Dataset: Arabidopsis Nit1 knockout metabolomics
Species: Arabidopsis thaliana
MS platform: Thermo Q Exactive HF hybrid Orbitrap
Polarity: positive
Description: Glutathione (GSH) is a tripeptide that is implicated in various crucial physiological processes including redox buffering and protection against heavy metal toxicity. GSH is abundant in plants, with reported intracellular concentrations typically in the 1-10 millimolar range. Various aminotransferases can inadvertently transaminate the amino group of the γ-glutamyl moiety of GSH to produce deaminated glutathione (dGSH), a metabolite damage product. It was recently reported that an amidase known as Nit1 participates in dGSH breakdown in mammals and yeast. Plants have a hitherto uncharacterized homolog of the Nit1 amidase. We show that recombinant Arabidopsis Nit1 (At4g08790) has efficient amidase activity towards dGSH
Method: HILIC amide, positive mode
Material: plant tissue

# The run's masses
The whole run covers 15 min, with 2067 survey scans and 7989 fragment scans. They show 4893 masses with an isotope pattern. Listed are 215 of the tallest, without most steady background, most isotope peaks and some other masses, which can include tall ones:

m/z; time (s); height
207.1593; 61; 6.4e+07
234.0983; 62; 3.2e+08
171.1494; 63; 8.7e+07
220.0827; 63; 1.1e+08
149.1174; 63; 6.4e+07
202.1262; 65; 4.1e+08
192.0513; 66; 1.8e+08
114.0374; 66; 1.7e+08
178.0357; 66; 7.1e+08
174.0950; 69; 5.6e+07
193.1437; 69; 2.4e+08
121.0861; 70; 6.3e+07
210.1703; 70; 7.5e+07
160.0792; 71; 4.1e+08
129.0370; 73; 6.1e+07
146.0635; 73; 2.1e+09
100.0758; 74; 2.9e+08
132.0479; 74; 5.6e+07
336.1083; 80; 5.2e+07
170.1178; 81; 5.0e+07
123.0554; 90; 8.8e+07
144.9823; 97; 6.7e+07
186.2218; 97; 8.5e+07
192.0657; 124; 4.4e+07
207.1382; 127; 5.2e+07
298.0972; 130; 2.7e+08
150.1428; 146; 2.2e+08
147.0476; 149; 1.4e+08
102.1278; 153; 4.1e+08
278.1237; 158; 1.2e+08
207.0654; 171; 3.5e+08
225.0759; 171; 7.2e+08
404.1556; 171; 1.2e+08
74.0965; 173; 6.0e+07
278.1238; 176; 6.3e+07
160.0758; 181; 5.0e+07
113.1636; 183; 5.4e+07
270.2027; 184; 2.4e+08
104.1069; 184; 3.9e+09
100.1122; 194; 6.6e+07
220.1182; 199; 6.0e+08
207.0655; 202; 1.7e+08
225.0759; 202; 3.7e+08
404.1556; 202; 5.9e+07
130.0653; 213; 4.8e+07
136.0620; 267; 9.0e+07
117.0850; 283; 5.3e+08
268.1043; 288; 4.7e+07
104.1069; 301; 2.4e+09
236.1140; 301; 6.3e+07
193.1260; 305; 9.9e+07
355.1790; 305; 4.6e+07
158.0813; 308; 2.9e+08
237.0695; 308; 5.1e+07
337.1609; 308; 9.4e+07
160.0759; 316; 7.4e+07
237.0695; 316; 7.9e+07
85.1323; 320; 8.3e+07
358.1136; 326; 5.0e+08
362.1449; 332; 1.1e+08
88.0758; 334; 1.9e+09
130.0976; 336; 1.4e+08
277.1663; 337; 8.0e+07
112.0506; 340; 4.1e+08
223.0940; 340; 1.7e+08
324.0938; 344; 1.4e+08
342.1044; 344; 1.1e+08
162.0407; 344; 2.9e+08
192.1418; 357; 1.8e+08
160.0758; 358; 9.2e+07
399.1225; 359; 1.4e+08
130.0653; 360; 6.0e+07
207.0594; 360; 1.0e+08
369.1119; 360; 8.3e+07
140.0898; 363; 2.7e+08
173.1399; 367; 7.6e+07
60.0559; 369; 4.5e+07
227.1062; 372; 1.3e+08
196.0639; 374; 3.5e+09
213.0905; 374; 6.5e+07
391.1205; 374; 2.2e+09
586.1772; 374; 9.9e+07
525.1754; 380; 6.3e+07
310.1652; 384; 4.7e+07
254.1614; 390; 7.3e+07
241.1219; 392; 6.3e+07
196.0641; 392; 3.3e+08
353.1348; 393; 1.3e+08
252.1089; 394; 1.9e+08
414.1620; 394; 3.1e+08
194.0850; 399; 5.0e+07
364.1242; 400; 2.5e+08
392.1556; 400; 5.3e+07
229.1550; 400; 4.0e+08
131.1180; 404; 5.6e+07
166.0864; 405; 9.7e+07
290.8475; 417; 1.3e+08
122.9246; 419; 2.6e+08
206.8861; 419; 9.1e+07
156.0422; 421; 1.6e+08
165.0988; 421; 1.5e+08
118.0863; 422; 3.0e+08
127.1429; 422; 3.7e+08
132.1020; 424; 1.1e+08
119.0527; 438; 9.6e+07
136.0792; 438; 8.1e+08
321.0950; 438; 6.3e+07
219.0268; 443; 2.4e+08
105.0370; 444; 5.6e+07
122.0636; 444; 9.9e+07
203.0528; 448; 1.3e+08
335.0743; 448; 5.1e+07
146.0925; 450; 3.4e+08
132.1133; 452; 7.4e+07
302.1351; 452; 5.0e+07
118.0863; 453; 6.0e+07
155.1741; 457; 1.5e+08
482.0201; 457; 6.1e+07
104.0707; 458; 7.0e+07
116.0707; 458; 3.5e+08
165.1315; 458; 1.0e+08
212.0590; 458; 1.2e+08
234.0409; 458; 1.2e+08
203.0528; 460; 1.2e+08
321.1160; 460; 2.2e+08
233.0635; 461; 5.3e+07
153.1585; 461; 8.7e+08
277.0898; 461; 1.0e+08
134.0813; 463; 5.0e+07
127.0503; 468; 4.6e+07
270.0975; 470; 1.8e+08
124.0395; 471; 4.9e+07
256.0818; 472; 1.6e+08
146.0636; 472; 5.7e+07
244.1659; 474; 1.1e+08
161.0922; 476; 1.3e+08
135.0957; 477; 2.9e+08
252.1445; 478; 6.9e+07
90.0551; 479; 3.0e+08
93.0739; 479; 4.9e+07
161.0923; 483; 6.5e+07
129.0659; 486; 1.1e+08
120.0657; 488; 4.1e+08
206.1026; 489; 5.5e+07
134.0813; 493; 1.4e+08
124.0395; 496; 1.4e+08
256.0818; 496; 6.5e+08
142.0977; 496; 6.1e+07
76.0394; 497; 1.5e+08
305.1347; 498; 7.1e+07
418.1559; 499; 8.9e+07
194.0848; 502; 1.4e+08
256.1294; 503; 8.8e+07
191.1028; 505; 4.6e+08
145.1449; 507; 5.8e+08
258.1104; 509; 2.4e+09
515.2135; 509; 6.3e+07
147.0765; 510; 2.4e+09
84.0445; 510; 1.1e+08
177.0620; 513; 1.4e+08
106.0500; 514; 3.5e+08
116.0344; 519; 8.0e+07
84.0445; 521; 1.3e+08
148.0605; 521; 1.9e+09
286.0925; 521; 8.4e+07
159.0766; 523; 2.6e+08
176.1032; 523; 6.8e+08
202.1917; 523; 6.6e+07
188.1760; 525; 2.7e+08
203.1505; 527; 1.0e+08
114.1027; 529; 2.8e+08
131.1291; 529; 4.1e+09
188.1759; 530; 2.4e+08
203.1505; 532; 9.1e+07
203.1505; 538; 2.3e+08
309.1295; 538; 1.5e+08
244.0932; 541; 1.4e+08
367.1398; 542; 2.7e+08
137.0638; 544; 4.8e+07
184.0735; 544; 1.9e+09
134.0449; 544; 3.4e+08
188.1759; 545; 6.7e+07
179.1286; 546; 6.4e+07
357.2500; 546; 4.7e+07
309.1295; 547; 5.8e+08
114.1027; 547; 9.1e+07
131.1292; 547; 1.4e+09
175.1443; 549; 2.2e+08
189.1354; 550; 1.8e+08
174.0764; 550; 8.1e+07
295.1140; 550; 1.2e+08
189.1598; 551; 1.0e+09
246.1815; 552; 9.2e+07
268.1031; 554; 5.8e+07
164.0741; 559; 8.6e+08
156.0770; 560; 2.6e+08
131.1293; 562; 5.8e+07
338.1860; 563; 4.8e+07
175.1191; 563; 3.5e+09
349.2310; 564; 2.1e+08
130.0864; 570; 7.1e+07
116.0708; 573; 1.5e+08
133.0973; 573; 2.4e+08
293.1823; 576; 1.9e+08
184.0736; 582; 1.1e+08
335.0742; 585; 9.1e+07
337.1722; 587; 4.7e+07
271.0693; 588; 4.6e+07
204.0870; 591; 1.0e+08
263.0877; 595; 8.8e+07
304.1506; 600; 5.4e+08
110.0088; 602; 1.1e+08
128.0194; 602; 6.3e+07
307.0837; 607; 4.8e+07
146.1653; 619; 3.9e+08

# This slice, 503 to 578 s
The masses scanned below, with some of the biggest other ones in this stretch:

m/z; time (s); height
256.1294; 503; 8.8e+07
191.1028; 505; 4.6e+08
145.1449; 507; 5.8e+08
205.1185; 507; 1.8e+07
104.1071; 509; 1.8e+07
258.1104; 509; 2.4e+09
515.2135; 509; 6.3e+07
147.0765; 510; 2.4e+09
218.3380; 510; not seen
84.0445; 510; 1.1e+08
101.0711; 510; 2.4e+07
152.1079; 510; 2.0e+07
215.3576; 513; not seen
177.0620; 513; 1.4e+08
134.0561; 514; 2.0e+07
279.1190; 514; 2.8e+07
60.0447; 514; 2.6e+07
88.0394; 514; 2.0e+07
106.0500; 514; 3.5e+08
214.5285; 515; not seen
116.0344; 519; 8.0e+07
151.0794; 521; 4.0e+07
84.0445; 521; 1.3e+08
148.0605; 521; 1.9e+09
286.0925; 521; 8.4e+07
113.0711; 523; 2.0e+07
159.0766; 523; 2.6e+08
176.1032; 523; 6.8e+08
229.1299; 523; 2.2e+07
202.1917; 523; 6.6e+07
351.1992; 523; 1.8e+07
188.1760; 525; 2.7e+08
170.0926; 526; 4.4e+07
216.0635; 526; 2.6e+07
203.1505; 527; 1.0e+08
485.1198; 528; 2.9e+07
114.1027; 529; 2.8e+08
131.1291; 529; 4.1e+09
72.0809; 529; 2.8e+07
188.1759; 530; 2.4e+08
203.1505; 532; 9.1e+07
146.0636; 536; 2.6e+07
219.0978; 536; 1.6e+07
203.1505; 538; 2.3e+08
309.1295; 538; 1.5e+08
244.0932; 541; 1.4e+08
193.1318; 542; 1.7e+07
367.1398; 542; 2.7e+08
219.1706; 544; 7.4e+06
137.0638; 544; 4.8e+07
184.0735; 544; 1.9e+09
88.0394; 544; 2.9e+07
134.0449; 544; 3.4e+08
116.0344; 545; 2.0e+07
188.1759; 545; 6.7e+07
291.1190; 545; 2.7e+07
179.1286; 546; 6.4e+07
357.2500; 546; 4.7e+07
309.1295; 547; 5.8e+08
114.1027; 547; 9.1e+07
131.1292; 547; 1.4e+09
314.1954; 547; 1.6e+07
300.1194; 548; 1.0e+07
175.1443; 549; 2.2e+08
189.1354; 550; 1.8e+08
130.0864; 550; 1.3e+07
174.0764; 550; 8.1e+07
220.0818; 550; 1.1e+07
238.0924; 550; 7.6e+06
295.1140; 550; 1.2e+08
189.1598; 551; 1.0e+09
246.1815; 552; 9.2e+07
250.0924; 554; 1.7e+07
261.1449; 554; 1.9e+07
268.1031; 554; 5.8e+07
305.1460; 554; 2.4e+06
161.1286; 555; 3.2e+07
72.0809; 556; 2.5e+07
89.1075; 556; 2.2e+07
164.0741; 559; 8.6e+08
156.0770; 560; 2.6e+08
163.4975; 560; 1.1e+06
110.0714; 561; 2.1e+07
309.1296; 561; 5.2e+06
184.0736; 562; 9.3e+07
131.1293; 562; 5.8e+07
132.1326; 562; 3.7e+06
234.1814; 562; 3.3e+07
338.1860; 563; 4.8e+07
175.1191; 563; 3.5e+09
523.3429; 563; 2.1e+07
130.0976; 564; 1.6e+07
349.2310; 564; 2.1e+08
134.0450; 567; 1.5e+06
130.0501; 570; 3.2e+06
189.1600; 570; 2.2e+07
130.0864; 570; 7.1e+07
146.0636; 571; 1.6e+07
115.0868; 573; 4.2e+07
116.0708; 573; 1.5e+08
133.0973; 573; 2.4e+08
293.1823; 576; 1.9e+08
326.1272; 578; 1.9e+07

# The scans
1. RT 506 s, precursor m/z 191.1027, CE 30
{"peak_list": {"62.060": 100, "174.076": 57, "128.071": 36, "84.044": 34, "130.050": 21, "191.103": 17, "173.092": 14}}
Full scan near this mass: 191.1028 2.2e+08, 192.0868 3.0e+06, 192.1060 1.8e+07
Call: Tentatively n5-(2-hydroxyethyl)-l-glutamine, NC(CCC(=O)NCCO)C(=O)O (C7H14N2O4, [M+H]+). Likely class: Carboxylic acids and derivatives.
Candidates for C7H14N2O4 [M+H]+, with the chance of each: n5-(2-hydroxyethyl)-l-glutamine, NC(CCC(=O)NCCO)C(=O)O 0.65; 2-amino-5-(2-aminoethoxy)-5-oxopentanoic acid, NCCOC(=O)CCC(N)C(=O)O 0.12; not listed 0.23
Assigned peaks: 191.103 = C7H15N2O4+ (precursor); 174.076 = C7H12NO4+ loss of NH3; 173.092 = C7H13N2O3+ loss of H2O; 130.050 = C5H8NO3+ loss of C2H7NO; 128.071 = C6H10NO2+ loss of CH5NO2; 84.044 = C4H6NO+; 62.060 = C2H8NO+

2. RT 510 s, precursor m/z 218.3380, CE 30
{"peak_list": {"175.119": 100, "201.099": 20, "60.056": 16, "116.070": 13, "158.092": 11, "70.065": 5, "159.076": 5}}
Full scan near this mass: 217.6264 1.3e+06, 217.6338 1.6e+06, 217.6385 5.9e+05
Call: No confident formula. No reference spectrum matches.

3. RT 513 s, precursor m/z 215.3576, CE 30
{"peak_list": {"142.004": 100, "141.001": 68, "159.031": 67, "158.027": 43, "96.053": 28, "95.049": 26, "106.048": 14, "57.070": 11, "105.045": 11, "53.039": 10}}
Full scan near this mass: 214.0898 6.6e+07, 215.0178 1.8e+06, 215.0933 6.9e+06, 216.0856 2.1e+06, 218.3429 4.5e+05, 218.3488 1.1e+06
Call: No confident formula. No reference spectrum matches.

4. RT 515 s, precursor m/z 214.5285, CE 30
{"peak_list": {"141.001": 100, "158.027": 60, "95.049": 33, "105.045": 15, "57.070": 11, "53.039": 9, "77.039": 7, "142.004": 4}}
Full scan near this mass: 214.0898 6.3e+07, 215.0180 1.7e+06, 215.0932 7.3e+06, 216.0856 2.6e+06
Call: No confident formula. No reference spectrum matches.

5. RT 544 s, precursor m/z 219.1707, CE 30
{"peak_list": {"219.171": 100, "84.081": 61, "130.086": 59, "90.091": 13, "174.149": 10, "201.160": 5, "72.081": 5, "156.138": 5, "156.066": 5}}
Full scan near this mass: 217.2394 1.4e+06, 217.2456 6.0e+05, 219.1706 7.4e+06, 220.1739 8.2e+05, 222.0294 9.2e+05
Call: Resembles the [M+H]+ spectrum of Lys-C8:0 (CCCCCCCC(=O)NC(CCCCN)C(=O)O, m/z 273.2173); the precursor differs by -C4H6. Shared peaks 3, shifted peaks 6. Formula C10H22N2O3, [M+H]+. The link is tentative.
Assigned peaks: 219.171 = C10H23N2O3+ (precursor); 201.160 = C10H21N2O2+ loss of H2O; 174.149 = C9H20NO2+ loss of CH3NO; 156.138 = C9H18NO+ loss of CH5NO2; 130.086 = C6H12NO2+ loss of C4H11NO; 90.091 = C4H12NO+; 84.081 = C5H10N+; 72.081 = C4H10N+

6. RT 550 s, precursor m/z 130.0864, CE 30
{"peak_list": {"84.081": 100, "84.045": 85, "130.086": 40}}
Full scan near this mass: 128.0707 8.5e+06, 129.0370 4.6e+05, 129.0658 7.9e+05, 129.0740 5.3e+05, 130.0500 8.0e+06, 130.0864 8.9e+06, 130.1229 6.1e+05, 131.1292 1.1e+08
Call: Likely formula C6H11NO2 ([M+H]+, ion C6H12NO2+). Likely class: Carboxylic acids and derivatives.
Candidates for C6H11NO2 [M+H]+, with the chance of each: Pipecolic acid, O=C(O)C1CCCCN1 0.24; not listed 0.76
Assigned peaks: 130.086 = C6H12NO2+ (precursor); 84.081 = C5H10N+ loss of CH2O2; 84.045 = C4H6NO+ loss of C2H6O

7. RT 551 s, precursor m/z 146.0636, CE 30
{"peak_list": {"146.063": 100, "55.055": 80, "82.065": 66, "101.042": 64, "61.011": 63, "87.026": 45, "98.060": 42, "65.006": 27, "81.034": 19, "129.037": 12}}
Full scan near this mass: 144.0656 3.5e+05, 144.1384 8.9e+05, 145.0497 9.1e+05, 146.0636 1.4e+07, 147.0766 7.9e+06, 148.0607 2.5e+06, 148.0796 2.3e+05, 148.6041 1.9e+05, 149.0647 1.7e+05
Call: Ion formula C6H12NOS+; adduct and structure open.
Assigned peaks: 146.063 = C6H12NOS+ (precursor); 129.037 = C6H9OS+ loss of NH3; 101.042 = C5H9S+ loss of CH3NO; 98.060 = C5H8NO+ loss of CH4S; 87.026 = C4H7S+ loss of C2H5NO; 82.065 = C5H8N+ loss of CH4OS; 81.034 = C5H5O+; 65.006 = CH5OS+ loss of C5H7N; 61.011 = C2H5S+ loss of C4H7NO; 55.055 = C4H7+ loss of C2H5NOS

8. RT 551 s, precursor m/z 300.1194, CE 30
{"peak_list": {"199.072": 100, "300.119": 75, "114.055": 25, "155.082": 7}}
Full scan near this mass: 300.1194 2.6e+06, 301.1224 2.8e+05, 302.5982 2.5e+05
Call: Likely formula C12H17N3O6 ([M+H]+, ion C12H18N3O6+).
Assigned peaks: 300.119 = C12H18N3O6+ (precursor); 199.072 = C8H11N2O4+; 155.082 = C7H11N2O2+; 114.055 = C5H8NO2+

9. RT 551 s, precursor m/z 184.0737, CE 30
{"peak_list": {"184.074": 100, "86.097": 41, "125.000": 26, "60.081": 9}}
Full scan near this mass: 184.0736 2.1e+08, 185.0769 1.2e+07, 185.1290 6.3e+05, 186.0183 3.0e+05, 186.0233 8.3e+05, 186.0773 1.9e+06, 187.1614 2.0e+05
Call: Ion formula C5H15NO4P+; adduct and structure open.
Assigned peaks: 184.074 = C5H15NO4P+ (precursor); 125.000 = C2H6O4P+ loss of C3H9N; 86.097 = C5H12N+ loss of H3PO4; 60.081 = C3H10N+

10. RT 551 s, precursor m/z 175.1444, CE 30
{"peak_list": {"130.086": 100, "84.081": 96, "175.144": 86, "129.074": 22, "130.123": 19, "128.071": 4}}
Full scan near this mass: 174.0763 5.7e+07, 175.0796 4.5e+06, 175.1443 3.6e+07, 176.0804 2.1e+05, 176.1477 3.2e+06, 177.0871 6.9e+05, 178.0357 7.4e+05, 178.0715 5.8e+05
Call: Likely formula C8H18N2O2 ([M+H]+, ion C8H19N2O2+).
Candidates for C8H18N2O2 [M+H]+, with the chance of each: N6,N6-Dimethyllysine, CN(C)CCCCC(N)C(=O)O 0.24; 2-amino-6-(ethylamino)hexanoic acid, CCNCCCCC(N)C(=O)O 0.03; not listed 0.73
Assigned peaks: 175.144 = C8H19N2O2+ (precursor); 130.123 = C7H16NO+ loss of CH3NO; 130.086 = C6H12NO2+ loss of C2H7N; 84.081 = C5H10N+ loss of C3H9NO2

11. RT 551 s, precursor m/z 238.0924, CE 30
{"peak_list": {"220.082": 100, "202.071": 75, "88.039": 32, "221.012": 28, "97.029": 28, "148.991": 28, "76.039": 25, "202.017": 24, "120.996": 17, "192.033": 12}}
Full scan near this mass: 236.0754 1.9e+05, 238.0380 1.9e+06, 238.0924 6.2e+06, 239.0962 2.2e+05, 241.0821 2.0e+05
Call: Likely formula C8H15NO7 ([M+H]+, ion C8H16NO7+). Likely class: Carboxylic acids and derivatives.
Assigned peaks: 220.082 = C8H14NO6+ loss of H2O; 202.071 = C8H12NO5+ loss of 2 H2O; 97.029 = C5H5O2+; 88.039 = C3H6NO2+; 76.039 = C2H6NO2+

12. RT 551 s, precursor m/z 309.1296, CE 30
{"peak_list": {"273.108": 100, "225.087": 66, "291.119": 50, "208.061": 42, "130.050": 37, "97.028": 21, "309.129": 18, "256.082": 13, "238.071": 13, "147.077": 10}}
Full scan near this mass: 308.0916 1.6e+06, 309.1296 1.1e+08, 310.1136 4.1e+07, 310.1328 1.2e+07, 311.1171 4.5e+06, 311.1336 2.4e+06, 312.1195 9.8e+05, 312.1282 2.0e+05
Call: Likely formula C11H20N2O8 ([M+H]+, ion C11H21N2O8+). Likely class: Carboxylic acids and derivatives.
Candidates for C11H20N2O8 [M+H]+, with the chance of each: NC(=O)CCC(NCC(=O)C(O)C(O)C(O)CO)C(=O)O 0.45; NC(=O)CCC(NC(C=O)C(O)C(O)C(O)CO)C(=O)O (in silico) 0.03; not listed 0.52
Assigned peaks: 309.129 = C11H21N2O8+ (precursor); 291.119 = C11H19N2O7+ loss of H2O; 273.108 = C11H17N2O6+ loss of 2 H2O; 256.082 = C11H14NO6+ loss of 2 H2O + NH3; 238.071 = C11H12NO5+; 225.087 = C10H13N2O4+; 208.061 = C10H10NO4+; 147.077 = C5H11N2O3+; 130.050 = C5H8NO3+; 97.028 = C5H5O2+

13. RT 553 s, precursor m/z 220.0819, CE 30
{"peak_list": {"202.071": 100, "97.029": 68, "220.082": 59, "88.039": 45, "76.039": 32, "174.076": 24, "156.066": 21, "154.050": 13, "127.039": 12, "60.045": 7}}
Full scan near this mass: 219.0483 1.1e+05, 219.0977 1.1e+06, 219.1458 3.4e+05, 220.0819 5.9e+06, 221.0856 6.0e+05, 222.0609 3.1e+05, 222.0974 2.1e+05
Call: Elutes with scan 11, and together they fit one molecule, C8H15NO7, as [M+H]+ there and [M+H-H2O]+ here. So this ion is probably C8H14NO6+.
Assigned peaks: 220.082 = C8H14NO6+ (precursor); 202.071 = C8H12NO5+ loss of H2O; 174.076 = C7H12NO4+ loss of CH2O2; 156.066 = C7H10NO3+ loss of CH2O2 + H2O; 154.050 = C7H8NO3+; 127.039 = C6H7O3+ loss of C2H7NO3; 97.029 = C5H5O2+; 88.039 = C3H6NO2+; 76.039 = C2H6NO2+; 60.045 = C2H6NO+

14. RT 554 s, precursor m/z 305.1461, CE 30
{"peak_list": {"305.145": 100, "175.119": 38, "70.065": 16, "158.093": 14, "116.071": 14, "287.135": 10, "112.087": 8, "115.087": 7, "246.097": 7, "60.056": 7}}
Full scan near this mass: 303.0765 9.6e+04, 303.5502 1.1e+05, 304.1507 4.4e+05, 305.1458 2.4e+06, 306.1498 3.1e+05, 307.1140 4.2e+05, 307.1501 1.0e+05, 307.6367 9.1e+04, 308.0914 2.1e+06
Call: Likely formula C11H20N4O6 ([M+H]+, ion C11H21N4O6+). Likely class: Carboxylic acids and derivatives.
Assigned peaks: 305.145 = C11H21N4O6+ (precursor); 287.135 = C11H19N4O5+ loss of H2O; 246.097 = C10H16NO6+ loss of CH5N3; 175.119 = C6H15N4O2+; 158.093 = C6H12N3O2+; 116.071 = C5H10NO2+; 115.087 = C5H11N2O+; 112.087 = C5H10N3+; 70.065 = C4H8N+

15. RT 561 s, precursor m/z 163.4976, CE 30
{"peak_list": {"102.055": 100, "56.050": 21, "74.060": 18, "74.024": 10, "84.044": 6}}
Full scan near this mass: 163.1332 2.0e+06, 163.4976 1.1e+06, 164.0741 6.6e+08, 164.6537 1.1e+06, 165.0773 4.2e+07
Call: No confident formula. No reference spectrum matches. The spectrum may be mixed.

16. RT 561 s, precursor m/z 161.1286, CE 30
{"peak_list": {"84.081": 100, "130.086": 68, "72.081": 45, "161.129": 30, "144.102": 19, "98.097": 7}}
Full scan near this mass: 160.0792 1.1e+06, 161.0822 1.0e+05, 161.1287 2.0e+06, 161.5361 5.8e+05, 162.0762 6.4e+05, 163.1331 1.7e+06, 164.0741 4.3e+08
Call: Neutral formula C7H16N2O2 ([M+H]+); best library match N-Methyllysine, SMILES CNCCCCC(N)C(=O)O.
Assigned peaks: 161.129 = C7H17N2O2+ (precursor); 144.102 = C7H14NO2+ loss of NH3; 130.086 = C6H12NO2+ loss of CH5N; 98.097 = C6H12N+ loss of CH5NO2; 84.081 = C5H10N+ loss of C2H7NO2

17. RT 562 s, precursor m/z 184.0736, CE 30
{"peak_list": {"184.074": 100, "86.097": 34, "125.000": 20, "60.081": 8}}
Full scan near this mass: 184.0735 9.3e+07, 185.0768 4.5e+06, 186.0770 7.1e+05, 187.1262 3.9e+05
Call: Ion formula C5H15NO4P+; adduct and structure open.
Assigned peaks: 184.074 = C5H15NO4P+ (precursor); 125.000 = C2H6O4P+ loss of C3H9N; 86.097 = C5H12N+ loss of H3PO4; 60.081 = C3H10N+

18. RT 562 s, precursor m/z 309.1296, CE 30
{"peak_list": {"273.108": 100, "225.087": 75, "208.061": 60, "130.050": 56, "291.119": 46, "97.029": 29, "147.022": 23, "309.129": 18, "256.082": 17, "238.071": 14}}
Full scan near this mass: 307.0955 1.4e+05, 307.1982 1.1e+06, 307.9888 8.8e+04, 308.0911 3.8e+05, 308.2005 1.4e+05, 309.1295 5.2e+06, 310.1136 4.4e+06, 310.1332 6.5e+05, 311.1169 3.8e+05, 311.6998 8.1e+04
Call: Likely formula C11H20N2O8 ([M+H]+, ion C11H21N2O8+). Likely class: Carboxylic acids and derivatives.
Candidates for C11H20N2O8 [M+H]+, with the chance of each: NC(=O)CCC(NCC(=O)C(O)C(O)C(O)CO)C(=O)O 0.45; NC(=O)CCC(NC(C=O)C(O)C(O)C(O)CO)C(=O)O (in silico) 0.03; not listed 0.52
Assigned peaks: 309.129 = C11H21N2O8+ (precursor); 291.119 = C11H19N2O7+ loss of H2O; 273.108 = C11H17N2O6+ loss of 2 H2O; 256.082 = C11H14NO6+ loss of 2 H2O + NH3; 238.071 = C11H12NO5+; 225.087 = C10H13N2O4+; 208.061 = C10H10NO4+; 130.050 = C5H8NO3+; 97.029 = C5H5O2+

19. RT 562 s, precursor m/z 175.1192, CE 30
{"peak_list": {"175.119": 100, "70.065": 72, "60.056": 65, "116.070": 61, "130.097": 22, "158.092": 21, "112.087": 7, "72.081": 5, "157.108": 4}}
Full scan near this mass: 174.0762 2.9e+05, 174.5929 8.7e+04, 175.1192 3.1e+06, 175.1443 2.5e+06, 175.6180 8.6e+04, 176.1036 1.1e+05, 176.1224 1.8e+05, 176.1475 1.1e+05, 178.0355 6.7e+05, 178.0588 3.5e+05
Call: C6H14N4O2, seen as [M+H]+. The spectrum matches Arginine, NC(N)=NCCCC(N)C(=O)O (MSI level 2).
Assigned peaks: 175.119 = C6H15N4O2+ (precursor); 158.092 = C6H12N3O2+ loss of NH3; 157.108 = C6H13N4O+ loss of H2O; 130.097 = C5H12N3O+ loss of CH3NO; 116.070 = C5H10NO2+ (piece *CCCC(N)C(=O)O); 112.087 = C5H10N3+ loss of CH5NO2; 72.081 = C4H10N+; 70.065 = C4H8N+

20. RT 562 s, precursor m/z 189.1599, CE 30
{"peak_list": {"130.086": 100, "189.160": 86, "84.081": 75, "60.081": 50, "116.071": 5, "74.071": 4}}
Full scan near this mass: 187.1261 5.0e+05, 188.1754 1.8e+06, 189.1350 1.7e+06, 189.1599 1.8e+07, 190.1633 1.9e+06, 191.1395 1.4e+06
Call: Ion formula C9H21N2O2+; adduct and structure open. Likely class: Carboxylic acids and derivatives.
Assigned peaks: 189.160 = C9H21N2O2+ (precursor); 130.086 = C6H12NO2+ loss of C3H9N; 116.071 = C5H10NO2+ loss of C4H11N; 84.081 = C5H10N+; 60.081 = C3H10N+

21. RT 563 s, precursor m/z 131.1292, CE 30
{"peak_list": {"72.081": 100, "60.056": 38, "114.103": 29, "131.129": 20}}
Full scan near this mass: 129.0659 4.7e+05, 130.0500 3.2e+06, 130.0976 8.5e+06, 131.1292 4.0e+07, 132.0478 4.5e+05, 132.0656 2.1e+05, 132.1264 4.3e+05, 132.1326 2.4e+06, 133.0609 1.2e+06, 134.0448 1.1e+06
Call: Ion formula C5H15N4+; adduct and structure open. Likely class: Organonitrogen compounds.
Assigned peaks: 131.129 = C5H15N4+ (precursor); 114.103 = C5H12N3+ loss of NH3; 72.081 = C4H10N+ loss of CH5N3

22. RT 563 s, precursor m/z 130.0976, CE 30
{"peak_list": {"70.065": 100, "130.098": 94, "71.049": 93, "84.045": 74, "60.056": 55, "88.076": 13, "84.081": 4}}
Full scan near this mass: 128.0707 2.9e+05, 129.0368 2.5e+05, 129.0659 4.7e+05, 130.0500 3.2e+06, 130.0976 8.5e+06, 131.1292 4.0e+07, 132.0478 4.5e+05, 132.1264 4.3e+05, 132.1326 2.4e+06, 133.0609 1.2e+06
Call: Ion formula C5H12N3O+; adduct and structure open.
Assigned peaks: 130.098 = C5H12N3O+ (precursor); 88.076 = C4H10NO+ loss of CH2N2; 84.045 = C4H6NO+ loss of CH6N2; 71.049 = C4H7O+ loss of CH5N3; 70.065 = C4H8N+ loss of CH4N2O

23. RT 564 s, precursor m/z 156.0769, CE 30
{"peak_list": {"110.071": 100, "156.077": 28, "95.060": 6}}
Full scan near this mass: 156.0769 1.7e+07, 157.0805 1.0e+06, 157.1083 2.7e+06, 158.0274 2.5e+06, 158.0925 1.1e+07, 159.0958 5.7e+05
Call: Best structure, with high confidence: histidine, NC(Cc1c[nH]cn1)C(=O)O (C6H9N3O2, [M+H]+). Likely class: Carboxylic acids and derivatives.
Candidates for C6H9N3O2 [M+H]+, with the chance of each: histidine, NC(Cc1c[nH]cn1)C(=O)O 0.91; not listed 0.09
Assigned peaks: 156.077 = C6H10N3O2+ (precursor); 110.071 = C5H8N3+ histidine immonium; 95.060 = C5H7N2+ loss of CH3NO2

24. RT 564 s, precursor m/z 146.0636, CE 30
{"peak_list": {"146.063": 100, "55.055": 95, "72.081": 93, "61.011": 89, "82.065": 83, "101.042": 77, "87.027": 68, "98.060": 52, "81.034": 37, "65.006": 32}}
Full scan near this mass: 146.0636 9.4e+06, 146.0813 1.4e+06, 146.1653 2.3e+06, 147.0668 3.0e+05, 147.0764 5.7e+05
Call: Ion formula C6H12NOS+; adduct and structure open. Likely class: Sulfoxides.
Assigned peaks: 146.063 = C6H12NOS+ (precursor); 101.042 = C5H9S+ loss of CH3NO; 98.060 = C5H8NO+ loss of CH4S; 87.027 = C4H7S+ loss of C2H5NO; 82.065 = C5H8N+ loss of CH4OS; 81.034 = C5H5O+; 72.081 = C4H10N+ loss of C2H2OS; 65.006 = CH5OS+ loss of C5H7N; 61.011 = C2H5S+ loss of C4H7NO; 55.055 = C4H7+ loss of C2H5NOS

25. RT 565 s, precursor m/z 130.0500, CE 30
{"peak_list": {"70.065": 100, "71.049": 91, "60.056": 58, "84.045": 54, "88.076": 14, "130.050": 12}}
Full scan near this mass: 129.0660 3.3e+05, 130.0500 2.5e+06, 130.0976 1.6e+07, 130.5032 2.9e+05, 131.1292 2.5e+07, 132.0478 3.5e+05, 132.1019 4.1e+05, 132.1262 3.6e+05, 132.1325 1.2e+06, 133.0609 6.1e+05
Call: Ion formula C5H8NO3+; adduct and structure open. Likely class: Carboxylic acids and derivatives.
Candidates, with the chance of each: Pyroglutamic acid, O=C1CCC(C(=O)O)N1 as [M+H]+ 0.09; glutamic acid, NC(CCC(=O)O)C(=O)O as [M+H-H2O]+ 0.09; 4-Oxoproline, O=C1CNC(C(=O)O)C1 as [M+H]+ 0.04; not listed 0.78
Assigned peaks: 130.050 = C5H8NO3+ (precursor); 84.045 = C4H6NO+ loss of CH2O2; 71.049 = C4H7O+ loss of CHNO2

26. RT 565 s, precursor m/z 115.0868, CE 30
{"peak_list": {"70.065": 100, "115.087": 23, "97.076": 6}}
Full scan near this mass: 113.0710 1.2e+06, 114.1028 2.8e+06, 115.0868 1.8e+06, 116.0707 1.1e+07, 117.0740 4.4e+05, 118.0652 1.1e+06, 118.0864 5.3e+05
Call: Ion formula C5H11N2O+; adduct and structure open. Likely class: Carboxylic acids and derivatives.
Candidates, with the chance of each: 3-aminopiperidin-2-one, NC1CCCNC1=O as [M+H]+ 0.22; Ornithine, NCCCC(N)C(=O)O as [M+H-H2O]+ 0.22; prolinamide, NC(=O)C1CCCN1 as [M+H]+ 0.07; not listed 0.49
Assigned peaks: 115.087 = C5H11N2O+ (precursor); 97.076 = C5H9N2+ loss of H2O; 70.065 = C4H8N+ loss of CH3NO

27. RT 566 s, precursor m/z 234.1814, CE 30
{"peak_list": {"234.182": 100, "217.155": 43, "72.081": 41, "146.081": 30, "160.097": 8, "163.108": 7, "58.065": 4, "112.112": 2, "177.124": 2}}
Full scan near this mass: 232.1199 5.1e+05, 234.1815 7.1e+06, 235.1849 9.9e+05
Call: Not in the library, but it fragments like 3-hydroxypropionyl spermidine (NCCCNCCCCNC(=O)CCO) offset by +15.9949 = +O. 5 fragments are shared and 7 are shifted. Likely C10H23N3O3, observed as [M+H]+. Suggests an extra oxygen (hydroxylated or oxidized form).
Assigned peaks: 234.182 = C10H24N3O3+ (precursor); 217.155 = C10H21N2O3+ loss of NH3; 177.124 = C7H17N2O3+ loss of C3H7N; 163.108 = C6H15N2O3+ loss of C4H9N; 160.097 = C7H14NO3+ loss of C3H10N2; 146.081 = C6H12NO3+ loss of C4H12N2; 112.112 = C7H14N+; 72.081 = C4H10N+; 58.065 = C3H8N+

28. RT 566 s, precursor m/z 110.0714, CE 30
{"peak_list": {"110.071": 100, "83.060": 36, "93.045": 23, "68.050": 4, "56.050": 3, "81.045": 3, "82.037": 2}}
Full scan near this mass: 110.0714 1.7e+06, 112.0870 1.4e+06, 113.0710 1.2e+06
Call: Elutes with scan 23, which has this ion among its fragments, so it may be a piece broken off in the ion source. Without that clue: Ion formula C5H8N3+; adduct and structure open. May be an in-source fragment.
Assigned peaks: 110.071 = C5H8N3+ (precursor); 93.045 = C5H5N2+ loss of NH3; 83.060 = C4H7N2+ loss of HCN; 81.045 = C4H5N2+ loss of CH3N; 68.050 = C4H6N+ loss of CH2N2; 56.050 = C3H6N+ loss of C2H2N2

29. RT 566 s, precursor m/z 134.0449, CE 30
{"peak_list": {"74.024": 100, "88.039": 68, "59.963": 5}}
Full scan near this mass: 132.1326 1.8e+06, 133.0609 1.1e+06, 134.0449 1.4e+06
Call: Likely formula C4H7NO4 ([M+H]+, ion C4H8NO4+). Likely class: Carboxylic acids and derivatives.
Candidates for C4H7NO4 [M+H]+, with the chance of each: Aspartic acid, NC(CC(=O)O)C(=O)O 0.48; 3-[formyl(hydroxy)amino]propanoic acid, O=CN(O)CCC(=O)O 0.05; methyl 3-amino-3-hydroxy-2-oxopropanoate, COC(=O)C(=O)C(N)O 0.04; Iminodiacetic acid, O=C(O)CNCC(=O)O 0.03; not listed 0.40
Assigned peaks: 88.039 = C3H6NO2+ loss of CH2O2; 74.024 = C2H4NO2+ loss of C2H4O2

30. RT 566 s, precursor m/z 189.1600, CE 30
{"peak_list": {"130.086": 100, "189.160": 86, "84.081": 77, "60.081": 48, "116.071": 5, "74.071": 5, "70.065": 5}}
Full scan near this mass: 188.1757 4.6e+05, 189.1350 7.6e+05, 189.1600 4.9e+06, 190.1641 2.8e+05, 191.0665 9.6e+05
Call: Ion formula C9H21N2O2+; adduct and structure open. Likely class: Carboxylic acids and derivatives.
Assigned peaks: 189.160 = C9H21N2O2+ (precursor); 130.086 = C6H12NO2+ loss of C3H9N; 116.071 = C5H10NO2+ loss of C4H11N; 84.081 = C5H10N+; 70.065 = C4H8N+; 60.081 = C3H10N+

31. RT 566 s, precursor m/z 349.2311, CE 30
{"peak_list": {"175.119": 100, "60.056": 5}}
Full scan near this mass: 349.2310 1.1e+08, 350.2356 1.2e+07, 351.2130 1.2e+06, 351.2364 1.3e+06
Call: Appears at about the same time as scan 19, and the two masses fit one molecule, C6H14N4O2, as [M+H]+ there and [2M+H]+ here. The ion is then C12H29N8O4+.
Assigned peaks: 175.119 = C6H15N4O2+

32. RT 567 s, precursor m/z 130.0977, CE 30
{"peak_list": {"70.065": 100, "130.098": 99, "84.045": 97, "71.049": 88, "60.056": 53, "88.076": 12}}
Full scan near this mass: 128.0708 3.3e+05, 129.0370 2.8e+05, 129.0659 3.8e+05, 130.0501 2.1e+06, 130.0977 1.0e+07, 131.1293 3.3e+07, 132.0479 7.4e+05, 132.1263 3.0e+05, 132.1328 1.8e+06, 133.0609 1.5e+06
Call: Ion formula C5H12N3O+; adduct and structure open. May be an in-source fragment.
Assigned peaks: 130.098 = C5H12N3O+ (precursor); 88.076 = C4H10NO+ loss of CH2N2; 84.045 = C4H6NO+ loss of CH6N2; 71.049 = C4H7O+ loss of CH5N3; 70.065 = C4H8N+ loss of CH4N2O

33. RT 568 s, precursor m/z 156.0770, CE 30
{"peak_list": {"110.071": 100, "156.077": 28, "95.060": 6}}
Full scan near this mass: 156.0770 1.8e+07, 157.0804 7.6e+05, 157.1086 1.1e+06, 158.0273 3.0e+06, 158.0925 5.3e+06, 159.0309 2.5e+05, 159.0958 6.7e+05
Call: Best structure, with high confidence: histidine, NC(Cc1c[nH]cn1)C(=O)O (C6H9N3O2, [M+H]+). Likely class: Carboxylic acids and derivatives.
Candidates for C6H9N3O2 [M+H]+, with the chance of each: histidine, NC(Cc1c[nH]cn1)C(=O)O 0.91; not listed 0.09
Assigned peaks: 156.077 = C6H10N3O2+ (precursor); 110.071 = C5H8N3+ histidine immonium; 95.060 = C5H7N2+ loss of CH3NO2

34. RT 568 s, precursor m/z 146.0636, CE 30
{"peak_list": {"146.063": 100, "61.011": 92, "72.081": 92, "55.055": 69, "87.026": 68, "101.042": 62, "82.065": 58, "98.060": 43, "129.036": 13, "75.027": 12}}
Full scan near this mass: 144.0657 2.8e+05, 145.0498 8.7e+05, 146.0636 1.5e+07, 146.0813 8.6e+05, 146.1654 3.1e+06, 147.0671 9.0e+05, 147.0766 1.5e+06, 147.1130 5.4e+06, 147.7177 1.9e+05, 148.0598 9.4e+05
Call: Ion formula C6H12NOS+; adduct and structure open. Likely class: Sulfoxides.
Assigned peaks: 146.063 = C6H12NOS+ (precursor); 129.036 = C6H9OS+ loss of NH3; 101.042 = C5H9S+ loss of CH3NO; 98.060 = C5H8NO+ loss of CH4S; 87.026 = C4H7S+ loss of C2H5NO; 82.065 = C5H8N+ loss of CH4OS; 75.027 = C3H7S+ loss of C3H5NO; 72.081 = C4H10N+ loss of C2H2OS; 61.011 = C2H5S+ loss of C4H7NO; 55.055 = C4H7+ loss of C2H5NOS

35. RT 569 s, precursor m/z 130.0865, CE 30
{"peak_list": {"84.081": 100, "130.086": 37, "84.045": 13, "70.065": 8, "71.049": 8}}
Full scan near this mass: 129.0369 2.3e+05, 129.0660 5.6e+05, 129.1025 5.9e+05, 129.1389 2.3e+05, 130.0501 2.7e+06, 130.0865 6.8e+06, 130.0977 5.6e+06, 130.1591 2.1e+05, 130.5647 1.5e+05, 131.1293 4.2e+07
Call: Ion formula C6H12NO2+; adduct and structure open. Likely class: Carboxylic acids and derivatives. May be an in-source fragment.
Assigned peaks: 130.086 = C6H12NO2+ (precursor); 84.081 = C5H10N+ loss of CH2O2; 84.045 = C4H6NO+ loss of C2H6O; 71.049 = C4H7O+ loss of C2H5NO; 70.065 = C4H8N+ loss of C2H4O2

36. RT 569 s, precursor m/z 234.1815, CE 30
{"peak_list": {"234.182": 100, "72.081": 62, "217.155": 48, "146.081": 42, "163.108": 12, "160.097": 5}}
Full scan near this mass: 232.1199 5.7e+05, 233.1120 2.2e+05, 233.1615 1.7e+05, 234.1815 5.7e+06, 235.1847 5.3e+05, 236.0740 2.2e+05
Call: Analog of 3-hydroxypropionyl spermidine (NCCCNCCCCNC(=O)CCO); mass difference +15.9949, +O. 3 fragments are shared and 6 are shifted. Likely C10H23N3O3, observed as [M+H]+. Reads as an extra oxygen (hydroxylated or oxidized form). Treat the relationship as a lead only.
Assigned peaks: 234.182 = C10H24N3O3+ (precursor); 217.155 = C10H21N2O3+ loss of NH3; 163.108 = C6H15N2O3+ loss of C4H9N; 160.097 = C7H14NO3+ loss of C3H10N2; 146.081 = C6H12NO3+ loss of C4H12N2; 72.081 = C4H10N+

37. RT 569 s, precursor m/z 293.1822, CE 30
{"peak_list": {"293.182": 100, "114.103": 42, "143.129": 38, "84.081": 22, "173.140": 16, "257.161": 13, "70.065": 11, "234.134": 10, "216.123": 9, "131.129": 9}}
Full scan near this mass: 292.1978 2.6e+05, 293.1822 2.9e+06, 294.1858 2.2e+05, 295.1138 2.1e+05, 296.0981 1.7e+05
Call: Likely formula C11H24N4O5 ([M+H]+, ion C11H25N4O5+). Likely class: Organooxygen compounds.
Candidates for C11H24N4O5 [M+H]+, with the chance of each: NC(N)=NCCCCNCC(=O)C(O)C(O)C(O)CO (in silico) 0.10; NC(N)=NCCCCNC(C=O)C(O)C(O)C(O)CO (in silico) 0.05; NC(N)=NCCCCNCC1(O)OCC(O)C(O)C1O (in silico) 0.03; not listed 0.82
Assigned peaks: 293.182 = C11H25N4O5+ (precursor); 257.161 = C11H21N4O3+ loss of 2 H2O; 234.134 = C10H20NO5+ loss of CH5N3; 216.123 = C10H18NO4+ loss of CH7N3O; 173.140 = C7H17N4O+; 143.129 = C6H15N4+; 131.129 = C5H15N4+; 114.103 = C5H12N3+; 84.081 = C5H10N+; 70.065 = C4H8N+

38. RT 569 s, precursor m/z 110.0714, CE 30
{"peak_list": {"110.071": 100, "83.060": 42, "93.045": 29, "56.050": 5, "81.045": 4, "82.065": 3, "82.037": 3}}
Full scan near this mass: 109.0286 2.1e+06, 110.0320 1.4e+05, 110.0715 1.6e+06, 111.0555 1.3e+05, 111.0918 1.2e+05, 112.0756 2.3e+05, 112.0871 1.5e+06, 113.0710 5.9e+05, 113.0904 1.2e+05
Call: Elutes with scan 23, which has this ion among its fragments, so it may be a piece formed before the scan. From this scan alone: Ion formula C5H8N3+; adduct and structure open. May be an in-source fragment.
Assigned peaks: 110.071 = C5H8N3+ (precursor); 93.045 = C5H5N2+ loss of NH3; 83.060 = C4H7N2+ loss of HCN; 81.045 = C4H5N2+ loss of CH3N; 56.050 = C3H6N+ loss of C2H2N2

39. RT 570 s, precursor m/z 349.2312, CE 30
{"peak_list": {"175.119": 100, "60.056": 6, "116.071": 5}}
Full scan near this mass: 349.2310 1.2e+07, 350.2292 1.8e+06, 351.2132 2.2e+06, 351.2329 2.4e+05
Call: Appears at about the same time as scan 19, and together they fit one molecule, C6H14N4O2, as [M+H]+ there and [2M+H]+ here. So this ion is probably C12H29N8O4+.
Assigned peaks: 175.119 = C6H15N4O2+; 116.071 = C5H10NO2+

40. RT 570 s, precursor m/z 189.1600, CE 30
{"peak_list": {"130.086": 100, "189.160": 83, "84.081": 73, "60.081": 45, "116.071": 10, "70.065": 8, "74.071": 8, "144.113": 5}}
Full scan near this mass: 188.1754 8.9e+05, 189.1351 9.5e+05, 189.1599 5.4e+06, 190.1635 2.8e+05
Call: Ion formula C9H21N2O2+; adduct and structure open. Likely class: Carboxylic acids and derivatives.
Assigned peaks: 189.160 = C9H21N2O2+ (precursor); 130.086 = C6H12NO2+ loss of C3H9N; 116.071 = C5H10NO2+ loss of C4H11N; 84.081 = C5H10N+; 70.065 = C4H8N+; 60.081 = C3H10N+

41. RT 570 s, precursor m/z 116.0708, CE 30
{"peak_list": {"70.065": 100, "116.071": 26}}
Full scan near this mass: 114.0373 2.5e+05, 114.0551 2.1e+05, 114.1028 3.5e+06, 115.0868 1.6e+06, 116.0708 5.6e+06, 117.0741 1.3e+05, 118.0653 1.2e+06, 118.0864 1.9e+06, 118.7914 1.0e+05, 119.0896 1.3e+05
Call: Ion formula C5H10NO2+; adduct and structure open. Likely class: Carboxylic acids and derivatives. May be an in-source fragment.
Assigned peaks: 116.071 = C5H10NO2+ (precursor); 70.065 = C4H8N+ loss of CH2O2

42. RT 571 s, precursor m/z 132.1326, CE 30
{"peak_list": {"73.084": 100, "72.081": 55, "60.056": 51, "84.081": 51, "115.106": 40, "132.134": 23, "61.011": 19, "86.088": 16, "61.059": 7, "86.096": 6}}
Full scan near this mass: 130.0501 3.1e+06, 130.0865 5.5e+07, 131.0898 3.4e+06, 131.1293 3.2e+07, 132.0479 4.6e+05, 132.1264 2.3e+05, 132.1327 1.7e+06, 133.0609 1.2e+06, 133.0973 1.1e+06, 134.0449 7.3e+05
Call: Ion formula C5H15N4+; adduct and structure open. The selected precursor is its M+1 isotope peak.

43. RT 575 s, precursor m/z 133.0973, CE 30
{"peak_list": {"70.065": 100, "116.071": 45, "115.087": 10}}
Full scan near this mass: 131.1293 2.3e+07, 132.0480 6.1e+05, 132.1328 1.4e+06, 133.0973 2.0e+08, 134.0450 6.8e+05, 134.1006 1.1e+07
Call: [M+H]+ of C5H12N2O2, probably Ornithine, NCCCC(N)C(=O)O. Likely class: Carboxylic acids and derivatives.
Candidates for C5H12N2O2 [M+H]+, with the chance of each: Ornithine, NCCCC(N)C(=O)O 0.83; not listed 0.17
Assigned peaks: 116.071 = C5H10NO2+ loss of NH3; 115.087 = C5H11N2O+ loss of H2O; 70.065 = C4H8N+ loss of CH5NO2

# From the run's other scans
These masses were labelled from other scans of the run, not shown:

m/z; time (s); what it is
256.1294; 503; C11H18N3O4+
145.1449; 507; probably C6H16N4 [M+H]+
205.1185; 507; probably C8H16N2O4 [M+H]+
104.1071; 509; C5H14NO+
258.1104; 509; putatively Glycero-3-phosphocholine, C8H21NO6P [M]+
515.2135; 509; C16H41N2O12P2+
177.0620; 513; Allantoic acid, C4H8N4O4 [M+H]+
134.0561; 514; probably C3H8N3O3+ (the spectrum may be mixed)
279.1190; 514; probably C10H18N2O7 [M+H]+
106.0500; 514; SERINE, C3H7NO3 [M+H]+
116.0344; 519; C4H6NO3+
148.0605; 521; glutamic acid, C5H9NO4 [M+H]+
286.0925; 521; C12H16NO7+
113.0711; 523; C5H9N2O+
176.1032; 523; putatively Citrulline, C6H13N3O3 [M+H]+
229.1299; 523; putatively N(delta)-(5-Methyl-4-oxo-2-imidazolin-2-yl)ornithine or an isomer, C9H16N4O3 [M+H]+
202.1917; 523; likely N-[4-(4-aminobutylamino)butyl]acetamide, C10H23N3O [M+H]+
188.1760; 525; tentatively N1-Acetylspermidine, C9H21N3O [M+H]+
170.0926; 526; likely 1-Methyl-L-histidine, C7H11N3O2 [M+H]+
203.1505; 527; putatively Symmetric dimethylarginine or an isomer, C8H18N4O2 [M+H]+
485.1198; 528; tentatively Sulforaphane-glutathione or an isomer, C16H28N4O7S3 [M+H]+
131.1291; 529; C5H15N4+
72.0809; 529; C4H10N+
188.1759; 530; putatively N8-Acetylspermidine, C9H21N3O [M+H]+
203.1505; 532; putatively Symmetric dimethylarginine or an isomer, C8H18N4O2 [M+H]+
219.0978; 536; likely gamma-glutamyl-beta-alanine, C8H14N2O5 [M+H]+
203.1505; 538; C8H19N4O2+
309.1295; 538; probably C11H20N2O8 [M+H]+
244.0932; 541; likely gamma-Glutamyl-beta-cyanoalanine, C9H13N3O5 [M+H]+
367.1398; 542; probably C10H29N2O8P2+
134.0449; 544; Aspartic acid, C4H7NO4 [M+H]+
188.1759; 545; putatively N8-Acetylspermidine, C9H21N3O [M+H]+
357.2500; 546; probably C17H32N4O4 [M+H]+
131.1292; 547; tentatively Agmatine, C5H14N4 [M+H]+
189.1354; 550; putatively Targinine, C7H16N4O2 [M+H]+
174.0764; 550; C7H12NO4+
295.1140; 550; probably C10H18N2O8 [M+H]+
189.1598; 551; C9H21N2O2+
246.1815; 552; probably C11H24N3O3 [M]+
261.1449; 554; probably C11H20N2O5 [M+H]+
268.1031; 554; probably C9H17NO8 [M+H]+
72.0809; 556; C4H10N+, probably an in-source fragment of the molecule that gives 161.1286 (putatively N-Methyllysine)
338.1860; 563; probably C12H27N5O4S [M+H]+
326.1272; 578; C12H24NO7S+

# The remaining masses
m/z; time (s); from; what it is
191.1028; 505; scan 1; tentatively n5-(2-hydroxyethyl)-l-glutamine, C7H14N2O4 [M+H]+
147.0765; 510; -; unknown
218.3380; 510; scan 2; unknown
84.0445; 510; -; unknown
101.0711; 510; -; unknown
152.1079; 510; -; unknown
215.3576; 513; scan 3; unknown
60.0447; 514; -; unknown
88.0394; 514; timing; probably [M+H-H2O]+ of the molecule that gives 106.0500 (SERINE)
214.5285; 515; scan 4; unknown
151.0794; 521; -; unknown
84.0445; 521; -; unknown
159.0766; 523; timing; probably [M+H-NH3]+ of the molecule that gives 176.1032 (putatively Citrulline)
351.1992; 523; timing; probably [2M+H]+ of the molecule that gives 176.1032 (putatively Citrulline)
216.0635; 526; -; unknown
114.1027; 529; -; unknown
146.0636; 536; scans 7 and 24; C6H12NOS+
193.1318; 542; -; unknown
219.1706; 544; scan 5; probably C10H22N2O3 [M+H]+
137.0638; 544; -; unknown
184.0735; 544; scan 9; C5H15NO4P+
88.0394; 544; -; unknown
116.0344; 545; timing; probably [M+H-H2O]+ of the molecule that gives 134.0449 (Aspartic acid)
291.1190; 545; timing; probably [M+H-H2O]+ of the molecule that gives 309.1295 (C11H20N2O8)
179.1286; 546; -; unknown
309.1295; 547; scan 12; probably C11H20N2O8 [M+H]+
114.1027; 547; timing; probably [M+H-NH3]+ of the molecule that gives 131.1292 (tentatively Agmatine)
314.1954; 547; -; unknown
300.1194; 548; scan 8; probably C12H17N3O6 [M+H]+
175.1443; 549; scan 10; probably C8H18N2O2 [M+H]+
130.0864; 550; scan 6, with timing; C6H12NO2+, probably an in-source fragment of the molecule that gives 175.1443 (C8H18N2O2)
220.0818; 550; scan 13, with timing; probably [M+H-H2O]+ of the molecule that gives 238.0924 (C8H15NO7)
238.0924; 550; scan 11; probably C8H15NO7 [M+H]+
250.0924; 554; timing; probably [M+H-H2O]+ of the molecule that gives 268.1031 (C9H17NO8)
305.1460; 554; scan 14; probably C11H20N4O6 [M+H]+
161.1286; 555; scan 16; putatively N-Methyllysine, C7H16N2O2 [M+H]+
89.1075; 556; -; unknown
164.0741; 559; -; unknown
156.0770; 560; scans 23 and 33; histidine, C6H9N3O2 [M+H]+
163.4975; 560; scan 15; unknown
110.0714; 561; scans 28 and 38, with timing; C5H8N3+, probably an in-source fragment of the molecule that gives 156.0770 (histidine)
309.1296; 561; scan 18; probably C11H20N2O8 [M+H]+
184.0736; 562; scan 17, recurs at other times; C5H15NO4P+ (perhaps background, or a peak's tail)
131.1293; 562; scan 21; C5H15N4+
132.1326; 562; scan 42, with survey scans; probably an isotope peak of 131.1293
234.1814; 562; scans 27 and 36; probably C10H23N3O3 [M+H]+
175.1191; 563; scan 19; putatively Arginine, C6H14N4O2 [M+H]+
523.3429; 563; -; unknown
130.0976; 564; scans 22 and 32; C5H12N3O+
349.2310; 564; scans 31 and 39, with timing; probably [2M+H]+ of the molecule that gives 175.1191 (putatively Arginine)
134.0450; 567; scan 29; probably C4H7NO4 [M+H]+
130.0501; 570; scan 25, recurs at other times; C5H8NO3+ (perhaps background, or a peak's tail)
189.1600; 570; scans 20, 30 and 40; C9H21N2O2+
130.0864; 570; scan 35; C6H12NO2+
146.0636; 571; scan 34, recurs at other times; C6H12NOS+ (perhaps background, or a peak's tail)
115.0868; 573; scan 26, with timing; probably [M+H-H2O]+ of the molecule that gives 133.0973 (likely Ornithine)
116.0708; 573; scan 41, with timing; probably [M+H-NH3]+ of the molecule that gives 133.0973 (likely Ornithine)
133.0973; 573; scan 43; likely Ornithine, C5H12N2O2 [M+H]+
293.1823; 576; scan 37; probably C11H24N4O5 [M+H]+

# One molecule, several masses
- At 514 s, 2 masses probably come from one molecule, SERINE (C3H7NO3): 106.0500 [M+H]+ and 88.0394 [M+H-H2O]+.
- At 523 s, 3 masses probably come from one molecule, putatively Citrulline (C6H13N3O3): 176.1032 [M+H]+, 351.1992 [2M+H]+ and 159.0766 [M+H-NH3]+.
- At 544 s, 2 masses probably come from one molecule, Aspartic acid (C4H7NO4): 134.0449 [M+H]+ and 116.0344 [M+H-H2O]+.
- At 547 s, 2 masses probably come from one molecule, C11H20N2O8: 309.1295 [M+H]+ and 291.1190 [M+H-H2O]+.
- At 547 s, 2 masses probably come from one molecule, tentatively Agmatine (C5H14N4): 131.1292 [M+H]+ and 114.1027 [M+H-NH3]+.
- At 549 s, 2 masses probably come from one molecule, C8H18N2O2: 175.1443 [M+H]+ and 130.0864 fragment.
- At 550 s, 2 masses probably come from one molecule, C8H15NO7: 238.0924 [M+H]+ and 220.0818 [M+H-H2O]+.
- At 554 s, 2 masses probably come from one molecule, C9H17NO8: 268.1031 [M+H]+ and 250.0924 [M+H-H2O]+.
- At 555 s, 2 masses probably come from one molecule, putatively N-Methyllysine (C7H16N2O2): 161.1286 [M+H]+ and 72.0809 fragment.
- At 560 s, 2 masses probably come from one molecule, histidine (C6H9N3O2): 156.0770 [M+H]+ and 110.0714 fragment.
- At 563 s, 2 masses probably come from one molecule, putatively Arginine (C6H14N4O2): 175.1191 [M+H]+ and 349.2310 [2M+H]+.
- At 573 s, 3 masses probably come from one molecule, likely Ornithine (C5H12N2O2): 133.0973 [M+H]+, 115.0868 [M+H-H2O]+ and 116.0708 [M+H-NH3]+.